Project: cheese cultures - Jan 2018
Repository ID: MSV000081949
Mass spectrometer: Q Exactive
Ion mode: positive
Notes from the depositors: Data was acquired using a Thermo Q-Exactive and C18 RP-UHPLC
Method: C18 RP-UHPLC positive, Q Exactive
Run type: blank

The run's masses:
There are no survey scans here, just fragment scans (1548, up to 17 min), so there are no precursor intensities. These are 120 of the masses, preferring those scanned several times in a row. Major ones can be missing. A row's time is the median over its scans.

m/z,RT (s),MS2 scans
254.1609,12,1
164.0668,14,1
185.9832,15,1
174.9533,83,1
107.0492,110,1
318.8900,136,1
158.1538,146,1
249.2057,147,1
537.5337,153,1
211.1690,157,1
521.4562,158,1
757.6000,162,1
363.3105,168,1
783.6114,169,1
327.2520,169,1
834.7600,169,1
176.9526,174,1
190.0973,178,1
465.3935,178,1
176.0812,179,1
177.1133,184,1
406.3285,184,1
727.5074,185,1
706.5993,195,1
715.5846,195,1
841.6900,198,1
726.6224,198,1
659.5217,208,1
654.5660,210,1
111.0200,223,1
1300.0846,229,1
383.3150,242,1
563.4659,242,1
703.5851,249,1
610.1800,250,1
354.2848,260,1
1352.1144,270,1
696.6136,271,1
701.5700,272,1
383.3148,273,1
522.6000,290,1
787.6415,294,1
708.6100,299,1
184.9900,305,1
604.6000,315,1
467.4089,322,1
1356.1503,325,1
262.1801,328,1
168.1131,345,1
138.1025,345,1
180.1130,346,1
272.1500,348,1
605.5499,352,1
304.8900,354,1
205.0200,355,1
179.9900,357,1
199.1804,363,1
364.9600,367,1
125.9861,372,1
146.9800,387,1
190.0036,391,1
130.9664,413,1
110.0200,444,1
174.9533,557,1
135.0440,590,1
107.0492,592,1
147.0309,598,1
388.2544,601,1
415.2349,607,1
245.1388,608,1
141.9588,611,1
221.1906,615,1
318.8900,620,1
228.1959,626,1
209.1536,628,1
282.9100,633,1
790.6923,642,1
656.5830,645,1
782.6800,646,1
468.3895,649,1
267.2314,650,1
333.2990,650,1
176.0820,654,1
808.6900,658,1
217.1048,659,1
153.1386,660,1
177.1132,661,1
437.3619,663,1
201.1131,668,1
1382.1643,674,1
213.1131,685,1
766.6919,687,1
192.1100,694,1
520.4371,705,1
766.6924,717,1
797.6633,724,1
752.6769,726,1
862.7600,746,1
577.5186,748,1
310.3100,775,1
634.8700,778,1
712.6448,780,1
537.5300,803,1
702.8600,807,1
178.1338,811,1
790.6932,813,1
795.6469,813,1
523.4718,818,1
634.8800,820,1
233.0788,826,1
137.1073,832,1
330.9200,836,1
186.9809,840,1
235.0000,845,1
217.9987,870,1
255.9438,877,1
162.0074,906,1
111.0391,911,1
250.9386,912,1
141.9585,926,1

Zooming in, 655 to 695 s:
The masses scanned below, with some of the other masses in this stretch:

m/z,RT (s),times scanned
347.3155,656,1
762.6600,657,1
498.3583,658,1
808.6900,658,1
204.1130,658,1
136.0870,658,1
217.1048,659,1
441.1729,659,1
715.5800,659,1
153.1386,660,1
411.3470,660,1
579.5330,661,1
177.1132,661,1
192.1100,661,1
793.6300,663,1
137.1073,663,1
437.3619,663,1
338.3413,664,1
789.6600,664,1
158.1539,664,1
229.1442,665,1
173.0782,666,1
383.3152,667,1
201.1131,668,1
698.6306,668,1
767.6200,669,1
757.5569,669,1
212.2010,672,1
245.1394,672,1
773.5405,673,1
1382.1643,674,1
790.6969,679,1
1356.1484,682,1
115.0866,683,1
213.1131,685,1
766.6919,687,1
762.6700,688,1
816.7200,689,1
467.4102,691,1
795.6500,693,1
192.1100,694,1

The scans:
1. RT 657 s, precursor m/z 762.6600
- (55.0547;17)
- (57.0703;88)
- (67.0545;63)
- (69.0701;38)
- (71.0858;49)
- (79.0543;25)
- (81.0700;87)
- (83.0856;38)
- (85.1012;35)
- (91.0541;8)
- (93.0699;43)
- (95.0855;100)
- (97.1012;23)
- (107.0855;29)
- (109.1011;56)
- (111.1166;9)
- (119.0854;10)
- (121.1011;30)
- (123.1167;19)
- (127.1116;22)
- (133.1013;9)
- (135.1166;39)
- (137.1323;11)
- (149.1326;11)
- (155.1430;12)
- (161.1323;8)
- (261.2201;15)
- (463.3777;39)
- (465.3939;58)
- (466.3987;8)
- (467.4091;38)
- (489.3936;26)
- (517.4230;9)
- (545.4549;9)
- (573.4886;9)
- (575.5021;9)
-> Peaks explained: 95.0855 C7H11+, 81.0700 C6H9+, 57.0703 C4H9+. triacylglycerol; TG 44:3; C47H84O6; [M+NH4]+.

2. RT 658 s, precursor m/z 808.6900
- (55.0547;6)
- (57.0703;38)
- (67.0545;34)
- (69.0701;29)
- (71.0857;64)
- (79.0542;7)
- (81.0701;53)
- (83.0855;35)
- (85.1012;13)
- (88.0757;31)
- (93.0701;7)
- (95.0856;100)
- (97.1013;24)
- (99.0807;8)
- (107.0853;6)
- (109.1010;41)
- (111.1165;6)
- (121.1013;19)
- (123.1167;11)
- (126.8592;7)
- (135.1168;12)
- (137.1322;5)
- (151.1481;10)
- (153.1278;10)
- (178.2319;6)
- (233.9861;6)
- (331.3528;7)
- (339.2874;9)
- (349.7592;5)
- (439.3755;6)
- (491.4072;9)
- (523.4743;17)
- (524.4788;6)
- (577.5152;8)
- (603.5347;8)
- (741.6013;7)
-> Fragments with one fitting formula: 109.1010 C8H13+, 95.0856 C7H11+, 81.0701 C6H9+, 71.0857 C5H11+, 57.0703 C4H9+.

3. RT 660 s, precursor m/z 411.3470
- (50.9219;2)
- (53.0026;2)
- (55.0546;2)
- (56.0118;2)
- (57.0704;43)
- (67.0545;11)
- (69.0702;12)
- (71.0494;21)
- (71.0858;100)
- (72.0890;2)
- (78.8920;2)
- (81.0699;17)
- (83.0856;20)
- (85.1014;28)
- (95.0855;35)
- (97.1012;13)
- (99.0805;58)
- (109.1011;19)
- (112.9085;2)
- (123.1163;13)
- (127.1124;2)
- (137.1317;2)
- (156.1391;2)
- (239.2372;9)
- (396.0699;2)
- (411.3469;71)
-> Assigned product ions: 99.0805 C6H11O+, 71.0858 C5H11+, 57.0704 C4H9+. The ion is C25H47O4+. May be an in-source fragment. Confidence 1.00.

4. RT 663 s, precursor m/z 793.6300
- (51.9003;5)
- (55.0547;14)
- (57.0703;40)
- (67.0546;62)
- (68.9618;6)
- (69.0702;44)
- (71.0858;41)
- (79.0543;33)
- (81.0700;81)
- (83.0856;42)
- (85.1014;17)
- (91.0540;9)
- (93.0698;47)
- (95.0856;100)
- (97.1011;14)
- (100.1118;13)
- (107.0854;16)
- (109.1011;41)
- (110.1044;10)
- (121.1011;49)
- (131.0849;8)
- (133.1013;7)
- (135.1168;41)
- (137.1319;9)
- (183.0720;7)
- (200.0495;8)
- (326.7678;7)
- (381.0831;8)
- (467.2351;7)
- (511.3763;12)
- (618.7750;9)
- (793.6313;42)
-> Fragments: 121.1011 C9H13+, 95.0856 C7H11+, 81.0700 C6H9+, 67.0546 C5H7+. Ion C49H86NaO6+, likely [M+Na]+ of C49H86O6; structure open. Confidence 0.82.

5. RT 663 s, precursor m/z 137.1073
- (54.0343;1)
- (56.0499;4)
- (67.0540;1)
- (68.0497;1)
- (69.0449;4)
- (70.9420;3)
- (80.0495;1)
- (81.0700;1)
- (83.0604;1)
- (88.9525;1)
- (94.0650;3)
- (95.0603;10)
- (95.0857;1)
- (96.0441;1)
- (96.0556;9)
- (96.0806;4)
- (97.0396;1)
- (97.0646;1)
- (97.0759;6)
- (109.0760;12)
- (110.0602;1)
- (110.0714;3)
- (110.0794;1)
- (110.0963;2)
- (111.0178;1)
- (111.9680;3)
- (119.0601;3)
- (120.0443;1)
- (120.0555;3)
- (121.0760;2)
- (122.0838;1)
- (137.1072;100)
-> Fragment formulas: 109.0760 C6H9N2+, 97.0759 C5H9N2+, 95.0603 C5H7N2+. The ion is C8H13N2+. Confidence 0.98.

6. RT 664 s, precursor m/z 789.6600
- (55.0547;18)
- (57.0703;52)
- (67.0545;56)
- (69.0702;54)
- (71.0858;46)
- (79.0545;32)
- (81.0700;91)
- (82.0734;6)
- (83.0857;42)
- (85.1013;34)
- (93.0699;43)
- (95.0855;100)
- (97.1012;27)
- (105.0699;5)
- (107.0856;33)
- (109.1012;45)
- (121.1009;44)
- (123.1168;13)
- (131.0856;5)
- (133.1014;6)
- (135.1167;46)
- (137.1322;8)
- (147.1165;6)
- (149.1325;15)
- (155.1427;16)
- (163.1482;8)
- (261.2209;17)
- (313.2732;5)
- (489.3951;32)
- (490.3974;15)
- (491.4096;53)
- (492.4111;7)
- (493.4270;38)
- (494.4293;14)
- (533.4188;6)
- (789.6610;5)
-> Assigned ions: 95.0855 C7H11+, 81.0700 C6H9+, 67.0545 C5H7+. [M+H]+ of C56H84O2; a weak lead is CC(C)=CCCC(C)=CCCC(C)=CCCC(C)=CCCC(C)=CCCC(C)=CCCC(C)CCCC(C)CCCC(C)=CCC1=C(C)C(=O)c2ccccc2C1=O or something close to it. Confidence 0.50.

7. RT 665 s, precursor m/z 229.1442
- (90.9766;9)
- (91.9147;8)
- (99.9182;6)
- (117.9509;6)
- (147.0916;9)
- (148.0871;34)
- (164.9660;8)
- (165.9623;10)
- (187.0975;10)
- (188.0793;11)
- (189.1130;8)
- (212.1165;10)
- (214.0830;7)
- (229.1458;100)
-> Losses from the precursor: C3H6 to 187.0975. Fragments with one fitting formula: 147.0916 C9H11N2+.

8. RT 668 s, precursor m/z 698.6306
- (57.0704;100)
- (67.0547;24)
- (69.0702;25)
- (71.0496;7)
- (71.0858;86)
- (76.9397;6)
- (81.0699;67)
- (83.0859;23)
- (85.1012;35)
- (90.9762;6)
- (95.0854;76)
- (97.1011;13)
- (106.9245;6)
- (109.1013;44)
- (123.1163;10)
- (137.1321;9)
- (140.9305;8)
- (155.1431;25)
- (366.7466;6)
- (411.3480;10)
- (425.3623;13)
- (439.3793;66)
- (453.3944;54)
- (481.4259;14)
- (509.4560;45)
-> triacylglycerol; TG 39:0; C42H80O6; [M+NH4]+.

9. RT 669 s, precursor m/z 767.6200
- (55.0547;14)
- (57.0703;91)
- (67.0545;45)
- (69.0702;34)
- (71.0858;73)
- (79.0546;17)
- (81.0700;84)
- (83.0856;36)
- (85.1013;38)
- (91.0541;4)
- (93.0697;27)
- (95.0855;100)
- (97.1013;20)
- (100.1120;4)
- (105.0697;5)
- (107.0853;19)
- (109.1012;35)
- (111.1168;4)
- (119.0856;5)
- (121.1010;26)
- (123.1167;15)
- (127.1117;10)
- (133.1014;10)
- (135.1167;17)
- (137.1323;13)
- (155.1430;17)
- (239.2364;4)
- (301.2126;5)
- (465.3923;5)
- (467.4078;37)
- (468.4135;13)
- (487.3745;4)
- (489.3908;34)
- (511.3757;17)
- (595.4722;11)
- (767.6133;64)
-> Assigned product ions: 95.0855 C7H11+, 81.0700 C6H9+, 57.0703 C4H9+. Ion C47H84NaO6+, likely [M+Na]+ of C47H84O6; structure open. Confidence 0.95. Class: Glycerolipids.

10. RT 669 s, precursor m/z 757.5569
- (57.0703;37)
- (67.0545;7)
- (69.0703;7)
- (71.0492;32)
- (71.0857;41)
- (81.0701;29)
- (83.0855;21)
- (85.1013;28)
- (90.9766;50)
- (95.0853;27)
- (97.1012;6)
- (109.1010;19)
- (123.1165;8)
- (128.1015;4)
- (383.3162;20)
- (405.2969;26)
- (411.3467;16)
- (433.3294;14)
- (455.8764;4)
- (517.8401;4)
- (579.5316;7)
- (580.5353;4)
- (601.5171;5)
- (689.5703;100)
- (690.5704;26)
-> Fragments with one fitting formula: 95.0853 C7H11+, 85.1013 C6H13+, 81.0701 C6H9+, 71.0857 C5H11+, 57.0703 C4H9+.

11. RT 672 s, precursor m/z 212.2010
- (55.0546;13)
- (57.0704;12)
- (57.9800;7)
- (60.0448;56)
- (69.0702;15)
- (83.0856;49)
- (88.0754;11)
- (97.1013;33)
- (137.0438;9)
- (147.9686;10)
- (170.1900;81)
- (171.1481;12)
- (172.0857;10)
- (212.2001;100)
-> Fragments: 170.1900 C11H24N+, 83.0856 C6H11+, 60.0448 C2H6NO+. The ion is C13H26NO+. Confidence 1.00.

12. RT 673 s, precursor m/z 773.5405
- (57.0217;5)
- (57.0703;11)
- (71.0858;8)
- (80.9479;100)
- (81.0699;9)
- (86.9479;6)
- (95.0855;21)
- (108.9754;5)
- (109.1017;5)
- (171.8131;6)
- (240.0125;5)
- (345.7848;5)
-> Fragments with one fitting formula: 109.1017 C8H13+, 95.0855 C7H11+, 81.0699 C6H9+, 71.0858 C5H11+, 57.0703 C4H9+.

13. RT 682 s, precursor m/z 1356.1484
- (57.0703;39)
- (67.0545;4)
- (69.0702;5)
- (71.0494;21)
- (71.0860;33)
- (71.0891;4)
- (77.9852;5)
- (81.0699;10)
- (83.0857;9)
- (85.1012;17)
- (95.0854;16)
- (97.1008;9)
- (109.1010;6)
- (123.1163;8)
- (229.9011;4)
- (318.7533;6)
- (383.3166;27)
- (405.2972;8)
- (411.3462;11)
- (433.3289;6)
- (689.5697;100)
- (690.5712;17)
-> Best ion formula, uncertain: C82H156NaO12+. This ion alone may not settle the call. Confidence 0.90.

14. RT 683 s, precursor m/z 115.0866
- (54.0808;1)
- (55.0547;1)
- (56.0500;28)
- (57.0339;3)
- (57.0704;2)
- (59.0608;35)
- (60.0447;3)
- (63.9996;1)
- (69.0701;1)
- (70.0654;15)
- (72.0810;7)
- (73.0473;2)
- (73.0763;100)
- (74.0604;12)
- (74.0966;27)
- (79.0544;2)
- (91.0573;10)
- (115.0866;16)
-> Fragments: 73.0763 C3H9N2+, 70.0654 C4H8N+, 59.0608 C2H7N2+, 56.0500 C3H6N+. Ion C5H11N2O+, likely [M+H]+ of C5H10N2O; structure open. Confidence 0.96.

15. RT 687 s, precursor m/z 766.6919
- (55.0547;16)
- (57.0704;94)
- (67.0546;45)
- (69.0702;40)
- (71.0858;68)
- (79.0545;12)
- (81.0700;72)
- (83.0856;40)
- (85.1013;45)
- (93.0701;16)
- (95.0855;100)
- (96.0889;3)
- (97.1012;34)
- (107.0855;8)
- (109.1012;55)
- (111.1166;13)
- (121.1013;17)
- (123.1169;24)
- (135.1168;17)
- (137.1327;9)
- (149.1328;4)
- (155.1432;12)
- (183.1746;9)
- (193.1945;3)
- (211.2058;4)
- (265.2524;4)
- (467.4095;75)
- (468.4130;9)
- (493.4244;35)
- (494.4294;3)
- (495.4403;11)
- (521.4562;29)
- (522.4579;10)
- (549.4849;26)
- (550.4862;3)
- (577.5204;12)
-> Fragments: 95.0855 C7H11+, 57.0704 C4H9+. triacylglycerol; TG 44:1; C47H88O6; [M+NH4]+. Sum composition; the individual chains are not resolved.

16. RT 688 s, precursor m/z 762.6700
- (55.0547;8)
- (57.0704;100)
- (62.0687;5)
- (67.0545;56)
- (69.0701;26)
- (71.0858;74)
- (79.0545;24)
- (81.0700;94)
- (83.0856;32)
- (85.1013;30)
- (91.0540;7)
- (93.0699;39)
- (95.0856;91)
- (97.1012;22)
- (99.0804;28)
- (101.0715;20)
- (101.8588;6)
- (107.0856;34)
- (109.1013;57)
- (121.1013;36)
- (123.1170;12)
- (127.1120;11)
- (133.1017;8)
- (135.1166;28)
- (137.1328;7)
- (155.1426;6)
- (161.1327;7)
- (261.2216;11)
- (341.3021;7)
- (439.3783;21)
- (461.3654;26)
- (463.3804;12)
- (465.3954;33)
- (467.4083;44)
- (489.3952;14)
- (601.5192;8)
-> Fragments with one fitting formula: 109.1013 C8H13+, 95.0856 C7H11+, 81.0700 C6H9+, 71.0858 C5H11+, 57.0704 C4H9+.

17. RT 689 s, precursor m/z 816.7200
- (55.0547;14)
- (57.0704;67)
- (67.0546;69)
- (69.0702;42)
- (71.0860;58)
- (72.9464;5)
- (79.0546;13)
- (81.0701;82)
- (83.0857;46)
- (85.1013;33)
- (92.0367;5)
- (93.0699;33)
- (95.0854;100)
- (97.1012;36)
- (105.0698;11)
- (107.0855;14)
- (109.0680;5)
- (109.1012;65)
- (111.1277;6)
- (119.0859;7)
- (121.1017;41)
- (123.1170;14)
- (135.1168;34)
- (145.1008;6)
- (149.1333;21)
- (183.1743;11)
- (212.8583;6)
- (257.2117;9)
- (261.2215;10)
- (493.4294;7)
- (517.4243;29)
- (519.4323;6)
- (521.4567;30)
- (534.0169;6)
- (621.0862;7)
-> Fragments with one fitting formula: 109.1012 C8H13+, 95.0854 C7H11+, 81.0701 C6H9+, 67.0546 C5H7+, 57.0704 C4H9+.

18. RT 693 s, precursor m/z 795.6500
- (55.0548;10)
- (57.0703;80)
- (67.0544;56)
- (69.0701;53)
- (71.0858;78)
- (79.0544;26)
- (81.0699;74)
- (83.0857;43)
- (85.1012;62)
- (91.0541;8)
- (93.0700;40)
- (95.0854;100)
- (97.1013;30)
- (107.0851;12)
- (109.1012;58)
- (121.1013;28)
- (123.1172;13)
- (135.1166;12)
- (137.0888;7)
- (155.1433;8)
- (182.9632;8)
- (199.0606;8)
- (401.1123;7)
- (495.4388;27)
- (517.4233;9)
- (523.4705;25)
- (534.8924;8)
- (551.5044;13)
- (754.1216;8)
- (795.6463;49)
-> Fragments with one fitting formula: 95.0854 C7H11+, 85.1012 C6H13+, 81.0699 C6H9+, 71.0858 C5H11+, 57.0703 C4H9+.

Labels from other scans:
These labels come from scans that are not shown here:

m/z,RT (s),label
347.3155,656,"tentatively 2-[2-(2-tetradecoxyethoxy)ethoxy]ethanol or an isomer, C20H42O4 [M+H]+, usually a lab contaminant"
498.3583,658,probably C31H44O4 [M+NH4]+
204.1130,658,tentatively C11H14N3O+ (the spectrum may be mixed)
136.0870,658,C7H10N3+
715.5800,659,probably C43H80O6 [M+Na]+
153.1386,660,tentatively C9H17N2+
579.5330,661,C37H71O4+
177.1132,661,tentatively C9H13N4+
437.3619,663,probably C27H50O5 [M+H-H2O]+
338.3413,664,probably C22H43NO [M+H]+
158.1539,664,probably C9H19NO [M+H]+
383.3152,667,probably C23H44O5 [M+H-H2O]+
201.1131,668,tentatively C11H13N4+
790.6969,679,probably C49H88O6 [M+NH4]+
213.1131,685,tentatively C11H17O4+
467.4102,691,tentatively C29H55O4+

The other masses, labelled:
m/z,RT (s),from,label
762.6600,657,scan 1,"TG 44:3, C47H84O6 [M+NH4]+"
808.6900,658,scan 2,no label
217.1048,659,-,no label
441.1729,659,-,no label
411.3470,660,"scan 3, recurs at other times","C25H47O4+ (perhaps background, or a peak's tail)"
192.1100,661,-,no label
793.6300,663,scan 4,probably C49H86O6 [M+Na]+
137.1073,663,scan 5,C8H13N2+
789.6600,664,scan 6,"tentatively CC(C)=CCCC(C)=CCCC(C)=CCCC(C)=CCCC(C)=CCCC(C)=CCCC(C)CCCC(C)CCCC(C)=CCC1=C(C)C(=O)c2ccccc2C1=O or an isomer, C56H84O2 [M+H]+"
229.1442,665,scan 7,no label
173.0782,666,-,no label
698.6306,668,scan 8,"TG 39:0, C42H80O6 [M+NH4]+"
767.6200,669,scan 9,probably C47H84O6 [M+Na]+
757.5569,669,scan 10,no label
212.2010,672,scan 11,C13H26NO+
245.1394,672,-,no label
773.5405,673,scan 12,no label
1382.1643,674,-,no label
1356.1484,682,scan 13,tentatively C82H156NaO12+
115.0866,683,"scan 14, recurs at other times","probably C5H10N2O [M+H]+ (perhaps background, or a peak's tail)"
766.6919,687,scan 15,"TG 44:1, C47H88O6 [M+NH4]+"
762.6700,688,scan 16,no label
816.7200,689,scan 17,no label
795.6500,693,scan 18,no label
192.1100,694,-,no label